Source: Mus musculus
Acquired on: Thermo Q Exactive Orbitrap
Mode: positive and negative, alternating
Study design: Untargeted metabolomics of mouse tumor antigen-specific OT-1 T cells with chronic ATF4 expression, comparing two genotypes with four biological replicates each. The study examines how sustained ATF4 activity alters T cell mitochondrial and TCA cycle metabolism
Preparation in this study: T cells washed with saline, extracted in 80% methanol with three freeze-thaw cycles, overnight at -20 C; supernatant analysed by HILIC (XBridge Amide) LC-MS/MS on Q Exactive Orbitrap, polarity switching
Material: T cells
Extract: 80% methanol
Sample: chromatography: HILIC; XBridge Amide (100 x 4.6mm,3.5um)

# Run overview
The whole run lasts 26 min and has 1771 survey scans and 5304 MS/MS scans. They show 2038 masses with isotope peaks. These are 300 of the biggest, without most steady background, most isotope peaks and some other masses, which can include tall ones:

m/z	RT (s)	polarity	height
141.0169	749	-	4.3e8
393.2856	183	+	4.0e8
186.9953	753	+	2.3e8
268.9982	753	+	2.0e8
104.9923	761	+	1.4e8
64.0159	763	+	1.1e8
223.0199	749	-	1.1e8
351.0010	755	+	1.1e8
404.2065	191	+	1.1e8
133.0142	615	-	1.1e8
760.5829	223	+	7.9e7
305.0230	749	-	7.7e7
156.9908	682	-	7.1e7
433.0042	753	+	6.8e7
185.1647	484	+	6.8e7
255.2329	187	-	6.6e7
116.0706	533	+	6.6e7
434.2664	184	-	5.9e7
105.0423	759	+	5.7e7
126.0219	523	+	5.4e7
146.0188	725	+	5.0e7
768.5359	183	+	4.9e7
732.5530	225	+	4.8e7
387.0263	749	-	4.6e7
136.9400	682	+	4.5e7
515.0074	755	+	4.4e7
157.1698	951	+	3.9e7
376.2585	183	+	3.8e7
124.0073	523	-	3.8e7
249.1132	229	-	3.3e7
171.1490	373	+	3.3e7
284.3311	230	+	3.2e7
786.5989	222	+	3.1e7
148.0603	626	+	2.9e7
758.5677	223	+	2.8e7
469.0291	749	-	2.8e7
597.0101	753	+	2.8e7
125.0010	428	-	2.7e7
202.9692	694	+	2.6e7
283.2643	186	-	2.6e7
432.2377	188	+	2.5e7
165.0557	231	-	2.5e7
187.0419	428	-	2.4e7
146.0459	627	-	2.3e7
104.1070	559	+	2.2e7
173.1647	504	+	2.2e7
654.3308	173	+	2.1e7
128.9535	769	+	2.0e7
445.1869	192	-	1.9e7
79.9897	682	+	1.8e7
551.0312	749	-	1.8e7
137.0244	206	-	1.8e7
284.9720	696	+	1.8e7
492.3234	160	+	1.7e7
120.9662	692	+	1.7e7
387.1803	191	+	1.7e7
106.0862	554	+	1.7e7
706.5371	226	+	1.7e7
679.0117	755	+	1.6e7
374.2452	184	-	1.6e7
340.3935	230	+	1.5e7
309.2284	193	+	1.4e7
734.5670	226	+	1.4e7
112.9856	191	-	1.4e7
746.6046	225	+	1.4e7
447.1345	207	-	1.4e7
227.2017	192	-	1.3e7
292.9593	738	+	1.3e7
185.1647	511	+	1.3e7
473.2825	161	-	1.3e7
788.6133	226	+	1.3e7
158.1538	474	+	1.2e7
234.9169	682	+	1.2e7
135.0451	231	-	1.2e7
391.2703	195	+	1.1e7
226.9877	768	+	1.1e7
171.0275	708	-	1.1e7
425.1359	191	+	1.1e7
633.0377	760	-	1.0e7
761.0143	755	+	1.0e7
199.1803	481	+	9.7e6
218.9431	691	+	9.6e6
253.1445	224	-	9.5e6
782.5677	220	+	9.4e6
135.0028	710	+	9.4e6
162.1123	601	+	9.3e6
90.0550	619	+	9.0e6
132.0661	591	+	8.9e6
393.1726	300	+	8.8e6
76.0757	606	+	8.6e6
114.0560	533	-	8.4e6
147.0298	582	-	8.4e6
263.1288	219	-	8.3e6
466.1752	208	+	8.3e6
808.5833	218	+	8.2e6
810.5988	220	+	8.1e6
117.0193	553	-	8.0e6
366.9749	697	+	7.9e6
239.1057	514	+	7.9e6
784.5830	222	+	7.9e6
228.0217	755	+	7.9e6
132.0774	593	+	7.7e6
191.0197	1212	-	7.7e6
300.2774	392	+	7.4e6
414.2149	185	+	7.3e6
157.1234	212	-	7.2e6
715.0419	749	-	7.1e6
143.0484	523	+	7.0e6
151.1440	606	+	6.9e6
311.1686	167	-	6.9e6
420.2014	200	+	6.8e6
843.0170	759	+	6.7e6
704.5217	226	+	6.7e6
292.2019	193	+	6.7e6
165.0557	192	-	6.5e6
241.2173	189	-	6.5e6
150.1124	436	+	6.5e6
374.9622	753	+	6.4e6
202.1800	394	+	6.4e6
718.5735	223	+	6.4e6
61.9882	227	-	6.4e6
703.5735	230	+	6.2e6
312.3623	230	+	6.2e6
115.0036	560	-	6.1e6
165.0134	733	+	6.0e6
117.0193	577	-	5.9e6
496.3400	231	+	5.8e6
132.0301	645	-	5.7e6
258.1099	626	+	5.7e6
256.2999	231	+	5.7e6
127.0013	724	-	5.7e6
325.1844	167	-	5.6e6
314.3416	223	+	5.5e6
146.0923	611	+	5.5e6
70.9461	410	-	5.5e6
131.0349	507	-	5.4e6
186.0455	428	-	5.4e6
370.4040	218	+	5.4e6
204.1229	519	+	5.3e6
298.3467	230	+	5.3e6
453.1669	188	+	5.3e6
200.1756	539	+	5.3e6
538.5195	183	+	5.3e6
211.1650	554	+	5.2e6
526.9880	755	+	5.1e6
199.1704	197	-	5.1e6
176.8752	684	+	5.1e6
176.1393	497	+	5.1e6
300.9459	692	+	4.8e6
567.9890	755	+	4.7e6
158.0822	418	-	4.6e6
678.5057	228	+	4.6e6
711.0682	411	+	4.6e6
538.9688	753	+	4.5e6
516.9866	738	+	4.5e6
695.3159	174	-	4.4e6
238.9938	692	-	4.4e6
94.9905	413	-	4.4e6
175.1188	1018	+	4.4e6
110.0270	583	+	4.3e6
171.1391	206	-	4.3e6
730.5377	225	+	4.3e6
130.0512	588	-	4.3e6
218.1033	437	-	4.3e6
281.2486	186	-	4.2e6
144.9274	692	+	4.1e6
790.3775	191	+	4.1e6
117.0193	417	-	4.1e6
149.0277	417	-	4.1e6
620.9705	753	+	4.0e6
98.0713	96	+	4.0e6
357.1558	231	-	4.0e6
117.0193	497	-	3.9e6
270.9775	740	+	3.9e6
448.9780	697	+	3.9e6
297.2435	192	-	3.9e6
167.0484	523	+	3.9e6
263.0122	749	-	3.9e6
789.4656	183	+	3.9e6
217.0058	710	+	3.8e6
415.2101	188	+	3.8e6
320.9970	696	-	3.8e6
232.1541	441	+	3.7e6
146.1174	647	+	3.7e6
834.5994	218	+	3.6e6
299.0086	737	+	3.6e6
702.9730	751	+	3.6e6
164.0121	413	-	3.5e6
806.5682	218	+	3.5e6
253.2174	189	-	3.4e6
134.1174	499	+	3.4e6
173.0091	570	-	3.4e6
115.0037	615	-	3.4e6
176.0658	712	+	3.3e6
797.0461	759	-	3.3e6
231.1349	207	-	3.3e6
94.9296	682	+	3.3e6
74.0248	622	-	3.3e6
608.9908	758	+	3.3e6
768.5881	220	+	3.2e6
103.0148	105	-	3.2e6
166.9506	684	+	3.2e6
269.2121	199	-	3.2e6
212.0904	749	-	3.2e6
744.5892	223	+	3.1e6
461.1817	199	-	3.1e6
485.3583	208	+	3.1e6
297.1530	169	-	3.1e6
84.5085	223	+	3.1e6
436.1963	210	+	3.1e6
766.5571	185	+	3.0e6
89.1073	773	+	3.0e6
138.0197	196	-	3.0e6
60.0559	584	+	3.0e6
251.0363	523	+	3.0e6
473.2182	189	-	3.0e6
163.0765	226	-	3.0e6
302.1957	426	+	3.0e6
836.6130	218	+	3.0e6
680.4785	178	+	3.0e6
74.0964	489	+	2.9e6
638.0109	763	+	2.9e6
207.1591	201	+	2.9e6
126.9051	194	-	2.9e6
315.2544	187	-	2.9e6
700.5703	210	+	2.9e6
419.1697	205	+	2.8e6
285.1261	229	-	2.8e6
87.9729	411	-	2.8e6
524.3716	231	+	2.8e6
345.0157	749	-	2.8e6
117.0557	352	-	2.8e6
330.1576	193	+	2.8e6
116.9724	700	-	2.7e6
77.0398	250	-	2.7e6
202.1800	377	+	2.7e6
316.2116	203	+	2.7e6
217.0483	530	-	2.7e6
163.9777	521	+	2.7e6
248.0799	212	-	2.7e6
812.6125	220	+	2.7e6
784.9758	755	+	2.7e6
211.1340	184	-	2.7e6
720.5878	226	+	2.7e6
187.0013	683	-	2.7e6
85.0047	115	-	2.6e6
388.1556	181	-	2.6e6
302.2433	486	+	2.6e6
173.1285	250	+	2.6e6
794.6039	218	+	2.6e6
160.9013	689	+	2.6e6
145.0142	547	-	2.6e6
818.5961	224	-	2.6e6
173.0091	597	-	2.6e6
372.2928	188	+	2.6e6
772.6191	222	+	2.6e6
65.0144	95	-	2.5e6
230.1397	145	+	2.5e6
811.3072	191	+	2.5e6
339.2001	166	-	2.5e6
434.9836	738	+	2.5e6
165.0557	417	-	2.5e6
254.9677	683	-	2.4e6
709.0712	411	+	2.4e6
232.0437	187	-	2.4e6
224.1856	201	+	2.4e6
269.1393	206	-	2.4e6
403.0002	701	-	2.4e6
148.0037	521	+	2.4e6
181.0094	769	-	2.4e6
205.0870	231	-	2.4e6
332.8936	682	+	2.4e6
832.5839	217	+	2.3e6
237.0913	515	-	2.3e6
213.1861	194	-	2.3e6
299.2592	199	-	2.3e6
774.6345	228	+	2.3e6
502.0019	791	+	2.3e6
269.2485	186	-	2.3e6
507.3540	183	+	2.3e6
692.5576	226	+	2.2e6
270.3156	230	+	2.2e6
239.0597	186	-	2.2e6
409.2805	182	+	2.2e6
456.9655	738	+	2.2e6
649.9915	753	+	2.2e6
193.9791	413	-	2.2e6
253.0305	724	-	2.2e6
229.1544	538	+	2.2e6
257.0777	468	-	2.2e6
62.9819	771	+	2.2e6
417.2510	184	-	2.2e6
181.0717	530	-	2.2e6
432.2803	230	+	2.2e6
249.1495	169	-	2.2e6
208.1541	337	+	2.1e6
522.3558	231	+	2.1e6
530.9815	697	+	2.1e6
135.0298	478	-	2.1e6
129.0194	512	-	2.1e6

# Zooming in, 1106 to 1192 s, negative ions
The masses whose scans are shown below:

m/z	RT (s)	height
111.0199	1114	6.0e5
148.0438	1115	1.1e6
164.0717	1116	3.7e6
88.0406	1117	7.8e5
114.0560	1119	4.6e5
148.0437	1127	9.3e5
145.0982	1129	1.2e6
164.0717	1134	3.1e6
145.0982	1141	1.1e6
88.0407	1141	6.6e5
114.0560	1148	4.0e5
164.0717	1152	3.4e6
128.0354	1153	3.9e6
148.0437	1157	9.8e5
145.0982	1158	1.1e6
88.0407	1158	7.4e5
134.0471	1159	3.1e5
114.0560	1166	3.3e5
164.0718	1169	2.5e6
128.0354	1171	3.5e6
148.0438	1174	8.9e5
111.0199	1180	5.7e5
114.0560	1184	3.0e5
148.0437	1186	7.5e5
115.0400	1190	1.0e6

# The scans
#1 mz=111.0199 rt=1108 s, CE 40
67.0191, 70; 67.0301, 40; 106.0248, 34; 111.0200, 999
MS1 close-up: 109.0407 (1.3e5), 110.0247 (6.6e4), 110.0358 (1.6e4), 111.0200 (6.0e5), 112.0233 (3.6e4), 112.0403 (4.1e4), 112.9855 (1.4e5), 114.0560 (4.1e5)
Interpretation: Composition C4H3N2O2-; not identified further.

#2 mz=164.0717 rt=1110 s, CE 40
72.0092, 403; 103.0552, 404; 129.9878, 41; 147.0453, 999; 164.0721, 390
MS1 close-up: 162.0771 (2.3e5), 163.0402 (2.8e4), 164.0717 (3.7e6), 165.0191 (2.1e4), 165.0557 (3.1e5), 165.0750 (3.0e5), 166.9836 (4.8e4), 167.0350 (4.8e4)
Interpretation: [M-H]- of C9H11NO2, probably Phenylalanine, NC(Cc1ccccc1)C(=O)O. Estimated probability 0.73. Class: Carboxylic acids and derivatives.
Ranked candidates for C9H11NO2 [M-H]-:
- Phenylalanine, NC(Cc1ccccc1)C(=O)O (73%)
- not listed (27%)
Peak formulas, by exact mass:
- m/z 72.0092 C2H2NO2- (C7H8 lost)
- m/z 103.0552 C8H7- (CH3NO2 lost)
- m/z 147.0453 C9H7O2- (NH3 lost)
- m/z 164.0721 C9H10NO2- precursor

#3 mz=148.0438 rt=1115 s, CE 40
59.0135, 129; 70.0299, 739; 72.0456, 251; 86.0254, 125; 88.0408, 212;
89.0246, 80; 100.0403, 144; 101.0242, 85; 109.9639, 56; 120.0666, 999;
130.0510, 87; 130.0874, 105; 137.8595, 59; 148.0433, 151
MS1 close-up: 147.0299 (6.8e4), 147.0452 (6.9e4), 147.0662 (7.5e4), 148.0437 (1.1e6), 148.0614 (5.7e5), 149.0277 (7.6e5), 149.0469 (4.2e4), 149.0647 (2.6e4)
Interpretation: Composition C5H10NO2S-; not identified further. Estimated probability 0.94.
Peak formulas, by exact mass:
- m/z 59.0135 C2H3O2- (C3H7NS lost)
- m/z 70.0299 C3H4NO- (C2H6OS lost)
- m/z 72.0456 C3H6NO- (C2H4OS lost)
- m/z 86.0254 C3H4NO2- (C2H6S lost)
- m/z 88.0408 C3H6NO2- (C2H4S lost)
- m/z 100.0403 C4H6NO2- (CH4S lost)
- m/z 148.0433 C5H10NO2S- precursor

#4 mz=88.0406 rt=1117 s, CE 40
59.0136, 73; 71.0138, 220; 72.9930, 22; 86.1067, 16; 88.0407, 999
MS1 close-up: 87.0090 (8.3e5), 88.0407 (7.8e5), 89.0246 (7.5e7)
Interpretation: Likely formula C3H7NO2 ([M-H]-, ion C3H6NO2-). Estimated probability 0.79.
Ranked candidates for C3H7NO2 [M-H]-:
- Alanine, CC(N)C(=O)O (27%)
- beta-Alanine, NCCC(=O)O (7%)
- not listed (66%)
Peak formulas, by exact mass:
- m/z 59.0136 C2H3O2- (CH3N lost)
- m/z 71.0138 C3H3O2- (NH3 lost)
- m/z 88.0407 C3H6NO2- precursor

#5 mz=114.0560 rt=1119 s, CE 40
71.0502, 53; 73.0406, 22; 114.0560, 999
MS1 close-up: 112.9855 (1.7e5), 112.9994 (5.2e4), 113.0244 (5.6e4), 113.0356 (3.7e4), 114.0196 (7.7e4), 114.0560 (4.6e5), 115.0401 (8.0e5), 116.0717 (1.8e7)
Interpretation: Likely formula C5H9NO2 ([M-H]-, ion C5H8NO2-). A better scan would help confirm this. Estimated probability 0.72.
Peak formulas, by exact mass:
- m/z 71.0502 C4H7O- (HNCO lost)
- m/z 114.0560 C5H8NO2- precursor

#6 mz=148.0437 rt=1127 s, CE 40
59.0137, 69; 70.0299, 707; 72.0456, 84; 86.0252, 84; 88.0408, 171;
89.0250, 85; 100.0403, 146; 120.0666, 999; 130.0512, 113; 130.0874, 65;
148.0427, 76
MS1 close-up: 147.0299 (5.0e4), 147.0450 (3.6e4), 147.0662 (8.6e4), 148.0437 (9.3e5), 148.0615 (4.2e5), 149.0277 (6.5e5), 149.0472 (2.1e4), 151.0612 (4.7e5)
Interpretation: Composition C5H10NO2S-; not identified further. Much of the strong signal is not assigned to this ion.

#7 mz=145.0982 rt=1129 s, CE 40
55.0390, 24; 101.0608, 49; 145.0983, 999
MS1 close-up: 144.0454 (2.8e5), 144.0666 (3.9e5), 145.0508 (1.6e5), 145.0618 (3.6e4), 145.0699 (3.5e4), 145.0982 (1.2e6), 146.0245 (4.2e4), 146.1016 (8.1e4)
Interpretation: Likely formula C6H14N2O2 ([M-H]-, ion C6H13N2O2-). A better scan would help confirm this. Estimated probability 0.80.
Peak formulas, by exact mass:
- m/z 101.0608 C5H9O2- (CH4N2 lost)
- m/z 145.0983 C6H13N2O2- precursor

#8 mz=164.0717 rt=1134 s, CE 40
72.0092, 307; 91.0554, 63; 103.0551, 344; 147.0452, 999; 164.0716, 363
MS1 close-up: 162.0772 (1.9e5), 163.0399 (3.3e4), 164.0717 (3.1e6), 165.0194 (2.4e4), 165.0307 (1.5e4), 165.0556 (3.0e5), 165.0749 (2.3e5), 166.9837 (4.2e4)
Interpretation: [M-H]- of C9H11NO2, probably Phenylalanine, NC(Cc1ccccc1)C(=O)O. Estimated probability 0.74. Class: Carboxylic acids and derivatives.
Ranked candidates for C9H11NO2 [M-H]-:
- Phenylalanine, NC(Cc1ccccc1)C(=O)O (74%)
- not listed (26%)
Peak formulas, by exact mass:
- m/z 72.0092 C2H2NO2- (C7H8 lost)
- m/z 91.0554 C7H7- from *Cc1ccccc1
- m/z 103.0551 C8H7- (CH3NO2 lost)
- m/z 147.0452 C9H7O2- (NH3 lost)
- m/z 164.0716 C9H10NO2- precursor

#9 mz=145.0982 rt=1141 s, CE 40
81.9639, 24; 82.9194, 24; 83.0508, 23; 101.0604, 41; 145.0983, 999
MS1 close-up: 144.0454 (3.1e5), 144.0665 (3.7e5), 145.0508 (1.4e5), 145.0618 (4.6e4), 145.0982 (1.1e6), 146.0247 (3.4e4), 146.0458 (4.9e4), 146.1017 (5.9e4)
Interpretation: Likely formula C6H14N2O2 ([M-H]-, ion C6H13N2O2-). Estimated probability 0.74.
Ranked candidates for C6H14N2O2 [M-H]-:
- 2-(hydrazinylmethyl)pentanoic acid, CCCC(CNN)C(=O)O (14%)
- not listed (86%)
Peak formulas, by exact mass:
- m/z 83.0508 C5H7O- (CH6N2O lost)
- m/z 101.0604 C5H9O2- (CH4N2 lost)
- m/z 145.0983 C6H13N2O2- precursor

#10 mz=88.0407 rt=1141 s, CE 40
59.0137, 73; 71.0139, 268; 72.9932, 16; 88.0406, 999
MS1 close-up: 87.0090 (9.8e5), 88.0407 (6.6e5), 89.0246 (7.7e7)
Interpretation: Likely formula C3H7NO2 ([M-H]-, ion C3H6NO2-). Estimated probability 0.79.
Ranked candidates for C3H7NO2 [M-H]-:
- Alanine, CC(N)C(=O)O (27%)
- beta-Alanine, NCCC(=O)O (7%)
- not listed (66%)
Peak formulas, by exact mass:
- m/z 59.0137 C2H3O2- (CH3N lost)
- m/z 71.0139 C3H3O2- (NH3 lost)
- m/z 88.0406 C3H6NO2- precursor

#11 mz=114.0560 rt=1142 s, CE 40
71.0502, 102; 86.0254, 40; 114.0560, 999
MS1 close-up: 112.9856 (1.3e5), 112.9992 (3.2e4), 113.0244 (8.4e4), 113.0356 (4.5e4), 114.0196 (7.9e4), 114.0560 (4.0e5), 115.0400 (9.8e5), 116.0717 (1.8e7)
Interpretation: Likely formula C5H9NO2 ([M-H]-, ion C5H8NO2-). A better scan would help confirm this. Estimated probability 0.90.
Peak formulas, by exact mass:
- m/z 71.0502 C4H7O- (HNCO lost)
- m/z 86.0254 C3H4NO2- (C2H4 lost)
- m/z 114.0560 C5H8NO2- precursor

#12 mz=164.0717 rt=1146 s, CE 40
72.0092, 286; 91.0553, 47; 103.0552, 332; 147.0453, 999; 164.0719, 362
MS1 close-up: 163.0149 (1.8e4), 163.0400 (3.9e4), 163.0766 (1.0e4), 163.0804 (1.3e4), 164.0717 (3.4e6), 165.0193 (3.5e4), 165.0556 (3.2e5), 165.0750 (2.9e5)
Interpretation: [M-H]- of C9H11NO2, probably Phenylalanine, NC(Cc1ccccc1)C(=O)O. Estimated probability 0.74.
Ranked candidates for C9H11NO2 [M-H]-:
- Phenylalanine, NC(Cc1ccccc1)C(=O)O (74%)
- not listed (26%)
Peak formulas, by exact mass:
- m/z 72.0092 C2H2NO2- (C7H8 lost)
- m/z 91.0553 C7H7- from *Cc1ccccc1
- m/z 103.0552 C8H7- (CH3NO2 lost)
- m/z 147.0453 C9H7O2- (NH3 lost)
- m/z 164.0719 C9H10NO2- precursor

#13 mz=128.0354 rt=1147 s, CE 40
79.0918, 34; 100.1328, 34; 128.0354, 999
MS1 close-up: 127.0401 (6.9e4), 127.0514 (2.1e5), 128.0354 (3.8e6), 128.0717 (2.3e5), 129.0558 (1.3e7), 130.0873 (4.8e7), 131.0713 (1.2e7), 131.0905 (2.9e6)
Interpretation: Composition C5H6NO3-; not identified further. A better scan would help confirm this.

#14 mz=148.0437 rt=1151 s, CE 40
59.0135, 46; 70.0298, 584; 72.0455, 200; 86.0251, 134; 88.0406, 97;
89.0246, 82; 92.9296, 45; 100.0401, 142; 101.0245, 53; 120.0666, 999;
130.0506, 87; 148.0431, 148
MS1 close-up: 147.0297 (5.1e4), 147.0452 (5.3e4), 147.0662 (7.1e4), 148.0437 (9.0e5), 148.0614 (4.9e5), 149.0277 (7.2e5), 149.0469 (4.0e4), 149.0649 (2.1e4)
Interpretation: Composition C5H10NO2S-; not identified further. Estimated probability 0.94.
Peak formulas, by exact mass:
- m/z 59.0135 C2H3O2- (C3H7NS lost)
- m/z 70.0298 C3H4NO- (C2H6OS lost)
- m/z 72.0455 C3H6NO- (C2H4OS lost)
- m/z 86.0251 C3H4NO2- (C2H6S lost)
- m/z 88.0406 C3H6NO2- (C2H4S lost)
- m/z 100.0401 C4H6NO2- (CH4S lost)
- m/z 148.0431 C5H10NO2S- precursor

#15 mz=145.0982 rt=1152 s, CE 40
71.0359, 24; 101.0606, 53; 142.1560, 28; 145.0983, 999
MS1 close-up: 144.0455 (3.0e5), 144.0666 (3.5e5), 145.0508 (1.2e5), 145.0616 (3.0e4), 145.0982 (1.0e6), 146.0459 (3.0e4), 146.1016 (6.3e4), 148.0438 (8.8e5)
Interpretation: Likely formula C6H14N2O2 ([M-H]-, ion C6H13N2O2-). Estimated probability 0.74. Class: Carboxylic acids and derivatives.
Peak formulas, by exact mass:
- m/z 101.0606 C5H9O2- (CH4N2 lost)
- m/z 145.0983 C6H13N2O2- precursor

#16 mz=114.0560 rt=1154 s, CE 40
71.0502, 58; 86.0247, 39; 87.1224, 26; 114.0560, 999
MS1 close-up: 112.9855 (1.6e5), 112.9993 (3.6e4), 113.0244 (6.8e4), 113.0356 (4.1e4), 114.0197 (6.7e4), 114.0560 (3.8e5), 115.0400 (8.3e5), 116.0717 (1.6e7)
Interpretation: Likely formula C5H9NO2 ([M-H]-, ion C5H8NO2-). Estimated probability 0.89.
Peak formulas, by exact mass:
- m/z 71.0502 C4H7O- (HNCO lost)
- m/z 86.0247 C3H4NO2- (C2H4 lost)
- m/z 114.0560 C5H8NO2- precursor

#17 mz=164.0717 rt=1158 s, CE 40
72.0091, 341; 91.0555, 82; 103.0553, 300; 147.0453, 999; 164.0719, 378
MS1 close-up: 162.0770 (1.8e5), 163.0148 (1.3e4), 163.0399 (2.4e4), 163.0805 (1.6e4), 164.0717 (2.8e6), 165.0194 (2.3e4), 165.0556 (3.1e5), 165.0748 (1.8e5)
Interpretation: [M-H]- of C9H11NO2, probably Phenylalanine, NC(Cc1ccccc1)C(=O)O. Estimated probability 0.74. Class: Carboxylic acids and derivatives.
Ranked candidates for C9H11NO2 [M-H]-:
- Phenylalanine, NC(Cc1ccccc1)C(=O)O (74%)
- not listed (26%)
Peak formulas, by exact mass:
- m/z 72.0091 C2H2NO2- (C7H8 lost)
- m/z 91.0555 C7H7- from *Cc1ccccc1
- m/z 103.0553 C8H7- (CH3NO2 lost)
- m/z 147.0453 C9H7O2- (NH3 lost)
- m/z 164.0719 C9H10NO2- precursor

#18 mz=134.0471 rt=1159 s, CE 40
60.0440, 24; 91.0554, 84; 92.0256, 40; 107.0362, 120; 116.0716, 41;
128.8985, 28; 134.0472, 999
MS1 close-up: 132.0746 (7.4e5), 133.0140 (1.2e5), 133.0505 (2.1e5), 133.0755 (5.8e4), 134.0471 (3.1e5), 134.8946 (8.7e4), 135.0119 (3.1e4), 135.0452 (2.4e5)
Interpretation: Composition C5H4N5-; not identified further.

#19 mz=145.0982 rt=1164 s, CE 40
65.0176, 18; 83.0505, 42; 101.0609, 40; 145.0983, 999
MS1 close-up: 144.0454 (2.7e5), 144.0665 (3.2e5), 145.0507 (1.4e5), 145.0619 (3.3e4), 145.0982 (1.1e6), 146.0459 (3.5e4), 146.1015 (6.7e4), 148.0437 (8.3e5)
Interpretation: Likely formula C6H14N2O2 ([M-H]-, ion C6H13N2O2-). Estimated probability 0.79.
Ranked candidates for C6H14N2O2 [M-H]-:
- 2-(hydrazinylmethyl)pentanoic acid, CCCC(CNN)C(=O)O (8%)
- 2-(hydrazinylmethyl)-3-methylbutanoic acid, CC(C)C(CNN)C(=O)O (4%)
- not listed (88%)
Peak formulas, by exact mass:
- m/z 83.0505 C5H7O- (CH6N2O lost)
- m/z 101.0609 C5H9O2- (CH4N2 lost)
- m/z 145.0983 C6H13N2O2- precursor

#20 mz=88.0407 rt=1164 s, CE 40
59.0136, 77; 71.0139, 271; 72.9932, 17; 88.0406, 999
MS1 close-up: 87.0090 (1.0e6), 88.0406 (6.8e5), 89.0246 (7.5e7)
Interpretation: Likely formula C3H7NO2 ([M-H]-, ion C3H6NO2-). Estimated probability 0.79.
Ranked candidates for C3H7NO2 [M-H]-:
- Alanine, CC(N)C(=O)O (27%)
- beta-Alanine, NCCC(=O)O (7%)
- not listed (66%)
Peak formulas, by exact mass:
- m/z 59.0136 C2H3O2- (CH3N lost)
- m/z 71.0139 C3H3O2- (NH3 lost)
- m/z 88.0406 C3H6NO2- precursor

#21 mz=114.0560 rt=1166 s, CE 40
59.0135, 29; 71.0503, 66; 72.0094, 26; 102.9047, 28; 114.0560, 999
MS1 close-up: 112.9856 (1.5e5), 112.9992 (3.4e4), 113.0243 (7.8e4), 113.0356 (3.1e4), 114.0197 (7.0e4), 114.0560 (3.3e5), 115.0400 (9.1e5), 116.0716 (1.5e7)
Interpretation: Likely formula C5H9NO2 ([M-H]-, ion C5H8NO2-). Estimated probability 0.81.
Peak formulas, by exact mass:
- m/z 59.0135 C2H3O2- (C3H5N lost)
- m/z 71.0503 C4H7O- (HNCO lost)
- m/z 72.0094 C2H2NO2- (C3H6 lost)
- m/z 114.0560 C5H8NO2- precursor

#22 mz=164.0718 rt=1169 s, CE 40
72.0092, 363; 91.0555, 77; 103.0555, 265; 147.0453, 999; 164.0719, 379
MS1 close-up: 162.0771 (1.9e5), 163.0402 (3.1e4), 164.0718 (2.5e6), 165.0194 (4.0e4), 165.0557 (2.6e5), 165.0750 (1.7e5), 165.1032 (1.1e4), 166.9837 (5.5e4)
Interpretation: [M-H]- of C9H11NO2, probably Phenylalanine, NC(Cc1ccccc1)C(=O)O. Estimated probability 0.74.
Ranked candidates for C9H11NO2 [M-H]-:
- Phenylalanine, NC(Cc1ccccc1)C(=O)O (74%)
- not listed (26%)
Peak formulas, by exact mass:
- m/z 72.0092 C2H2NO2- (C7H8 lost)
- m/z 91.0555 C7H7- from *Cc1ccccc1
- m/z 103.0555 C8H7- (CH3NO2 lost)
- m/z 147.0453 C9H7O2- (NH3 lost)
- m/z 164.0719 C9H10NO2- precursor

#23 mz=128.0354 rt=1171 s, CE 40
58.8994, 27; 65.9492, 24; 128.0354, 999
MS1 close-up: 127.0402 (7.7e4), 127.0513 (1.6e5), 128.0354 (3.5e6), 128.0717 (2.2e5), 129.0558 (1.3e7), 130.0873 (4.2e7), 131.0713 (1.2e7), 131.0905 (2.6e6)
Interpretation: Composition C5H6NO3-; not identified further. A better scan would help confirm this.

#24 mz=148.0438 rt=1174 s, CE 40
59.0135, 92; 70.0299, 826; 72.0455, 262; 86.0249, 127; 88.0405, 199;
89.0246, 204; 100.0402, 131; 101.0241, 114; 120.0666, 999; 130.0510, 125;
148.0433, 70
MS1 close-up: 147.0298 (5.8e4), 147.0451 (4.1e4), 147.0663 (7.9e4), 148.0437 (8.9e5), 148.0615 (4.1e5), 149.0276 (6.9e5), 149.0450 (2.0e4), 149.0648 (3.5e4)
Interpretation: Composition C5H10NO2S-; not identified further. Estimated probability 0.94. Class: Carboxylic acids and derivatives.
Peak formulas, by exact mass:
- m/z 59.0135 C2H3O2- (C3H7NS lost)
- m/z 70.0299 C3H4NO- (C2H6OS lost)
- m/z 72.0455 C3H6NO- (C2H4OS lost)
- m/z 86.0249 C3H4NO2- (C2H6S lost)
- m/z 88.0405 C3H6NO2- (C2H4S lost)
- m/z 100.0402 C4H6NO2- (CH4S lost)
- m/z 148.0433 C5H10NO2S- precursor

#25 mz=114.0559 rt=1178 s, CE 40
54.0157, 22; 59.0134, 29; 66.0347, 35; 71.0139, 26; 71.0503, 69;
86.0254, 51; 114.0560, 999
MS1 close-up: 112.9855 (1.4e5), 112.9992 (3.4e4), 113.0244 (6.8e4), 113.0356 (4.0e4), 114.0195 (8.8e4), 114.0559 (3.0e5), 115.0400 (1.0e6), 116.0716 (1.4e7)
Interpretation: Likely formula C5H9NO2 ([M-H]-, ion C5H8NO2-). Estimated probability 0.80.
Peak formulas, by exact mass:
- m/z 59.0134 C2H3O2- (C3H5N lost)
- m/z 66.0347 C4H4N- (CH4O2 lost)
- m/z 71.0139 C3H3O2- (C2H5N lost)
- m/z 71.0503 C4H7O- (HNCO lost)
- m/z 86.0254 C3H4NO2- (C2H4 lost)
- m/z 114.0560 C5H8NO2- precursor

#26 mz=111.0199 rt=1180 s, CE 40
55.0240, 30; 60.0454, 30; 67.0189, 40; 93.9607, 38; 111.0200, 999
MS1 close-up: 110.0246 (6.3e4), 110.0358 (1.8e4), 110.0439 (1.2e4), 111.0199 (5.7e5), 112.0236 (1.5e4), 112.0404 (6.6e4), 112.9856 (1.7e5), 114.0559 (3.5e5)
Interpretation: Composition C4H3N2O2-; not identified further.

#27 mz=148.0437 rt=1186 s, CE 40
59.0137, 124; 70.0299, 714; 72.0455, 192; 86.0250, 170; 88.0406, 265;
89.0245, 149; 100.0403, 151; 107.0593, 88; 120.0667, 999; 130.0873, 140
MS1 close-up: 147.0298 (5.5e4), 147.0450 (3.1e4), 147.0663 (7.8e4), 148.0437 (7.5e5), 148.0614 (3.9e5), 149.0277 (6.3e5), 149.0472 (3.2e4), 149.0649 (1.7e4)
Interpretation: Composition C5H10NO2S-; not identified further. Estimated probability 0.94.
Peak formulas, by exact mass:
- m/z 59.0137 C2H3O2- (C3H7NS lost)
- m/z 70.0299 C3H4NO- (C2H6OS lost)
- m/z 72.0455 C3H6NO- (C2H4OS lost)
- m/z 86.0250 C3H4NO2- (C2H6S lost)
- m/z 88.0406 C3H6NO2- (C2H4S lost)
- m/z 100.0403 C4H6NO2- (CH4S lost)

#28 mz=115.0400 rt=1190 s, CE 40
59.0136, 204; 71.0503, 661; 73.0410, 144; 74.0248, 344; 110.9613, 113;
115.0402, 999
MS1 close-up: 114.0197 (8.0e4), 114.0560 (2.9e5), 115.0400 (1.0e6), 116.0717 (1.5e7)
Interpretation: Likely formula C5H8O3 ([M-H]-, ion C5H7O3-). Estimated probability 0.86.
Ranked candidates for C5H8O3 [M-H]-:
- 3-Oxopentanoic acid, CCC(=O)CC(=O)O (34%)
- 4-hydroxypent-2-enoic acid, CC(O)C=CC(=O)O (7%)
- 3-hydroxypent-2-enoic acid, CCC(O)=CC(=O)O (7%)
- not listed (52%)
Peak formulas, by exact mass:
- m/z 59.0136 C2H3O2- (C3H4O lost)
- m/z 71.0503 C4H7O- (CO2 lost)
- m/z 115.0402 C5H7O3- precursor

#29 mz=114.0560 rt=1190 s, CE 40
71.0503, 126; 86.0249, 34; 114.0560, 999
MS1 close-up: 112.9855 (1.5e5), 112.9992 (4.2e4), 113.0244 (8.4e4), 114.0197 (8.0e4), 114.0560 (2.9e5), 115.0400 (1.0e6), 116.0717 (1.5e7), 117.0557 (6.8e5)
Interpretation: Likely formula C5H9NO2 ([M-H]-, ion C5H8NO2-). A better scan would help confirm this. Estimated probability 0.89.
Ranked candidates for C5H9NO2 [M-H]-:
- Allylglycine, C=CCC(N)C(=O)O (29%)
- not listed (71%)
Peak formulas, by exact mass:
- m/z 71.0503 C4H7O- (HNCO lost)
- m/z 86.0249 C3H4NO2- (C2H4 lost)
- m/z 114.0560 C5H8NO2- precursor

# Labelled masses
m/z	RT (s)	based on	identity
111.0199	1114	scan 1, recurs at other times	probably C4H3N2O2- (perhaps background, or a peak's tail)
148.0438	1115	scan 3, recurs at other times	C5H10NO2S- (perhaps background, or a peak's tail)
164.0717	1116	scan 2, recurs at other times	likely Phenylalanine, C9H11NO2 [M-H]- (perhaps background, or a peak's tail)
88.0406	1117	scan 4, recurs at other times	probably C3H7NO2 [M-H]- (perhaps background, or a peak's tail)
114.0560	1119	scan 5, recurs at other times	probably C5H9NO2 [M-H]- (perhaps background, or a peak's tail)
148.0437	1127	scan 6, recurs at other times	probably C5H10NO2S- (the spectrum may be mixed) (perhaps background, or a peak's tail)
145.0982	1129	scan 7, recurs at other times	probably C6H14N2O2 [M-H]- (perhaps background, or a peak's tail)
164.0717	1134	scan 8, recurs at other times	likely Phenylalanine, C9H11NO2 [M-H]- (perhaps background, or a peak's tail)
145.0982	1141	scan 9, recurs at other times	probably C6H14N2O2 [M-H]- (perhaps background, or a peak's tail)
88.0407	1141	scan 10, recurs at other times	probably C3H7NO2 [M-H]- (perhaps background, or a peak's tail)
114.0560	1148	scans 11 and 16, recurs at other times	probably C5H9NO2 [M-H]- (perhaps background, or a peak's tail)
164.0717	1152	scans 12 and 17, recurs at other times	likely Phenylalanine, C9H11NO2 [M-H]- (perhaps background, or a peak's tail)
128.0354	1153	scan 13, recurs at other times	probably C5H6NO3- (perhaps background, or a peak's tail)
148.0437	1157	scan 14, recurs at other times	C5H10NO2S- (perhaps background, or a peak's tail)
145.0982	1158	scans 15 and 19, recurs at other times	probably C6H14N2O2 [M-H]- (perhaps background, or a peak's tail)
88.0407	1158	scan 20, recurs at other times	probably C3H7NO2 [M-H]- (perhaps background, or a peak's tail)
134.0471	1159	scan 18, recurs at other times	probably C5H4N5- (perhaps background, or a peak's tail)
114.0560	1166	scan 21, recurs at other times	probably C5H9NO2 [M-H]- (perhaps background, or a peak's tail)
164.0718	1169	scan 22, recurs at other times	likely Phenylalanine, C9H11NO2 [M-H]- (perhaps background, or a peak's tail)
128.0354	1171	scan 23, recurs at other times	probably C5H6NO3- (perhaps background, or a peak's tail)
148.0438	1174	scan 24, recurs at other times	C5H10NO2S- (perhaps background, or a peak's tail)
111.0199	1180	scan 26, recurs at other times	probably C4H3N2O2- (perhaps background, or a peak's tail)
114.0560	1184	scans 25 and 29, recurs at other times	probably C5H9NO2 [M-H]- (perhaps background, or a peak's tail)
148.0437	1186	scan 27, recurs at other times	C5H10NO2S- (perhaps background, or a peak's tail)
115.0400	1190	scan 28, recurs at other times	probably C5H8O3 [M-H]- (perhaps background, or a peak's tail)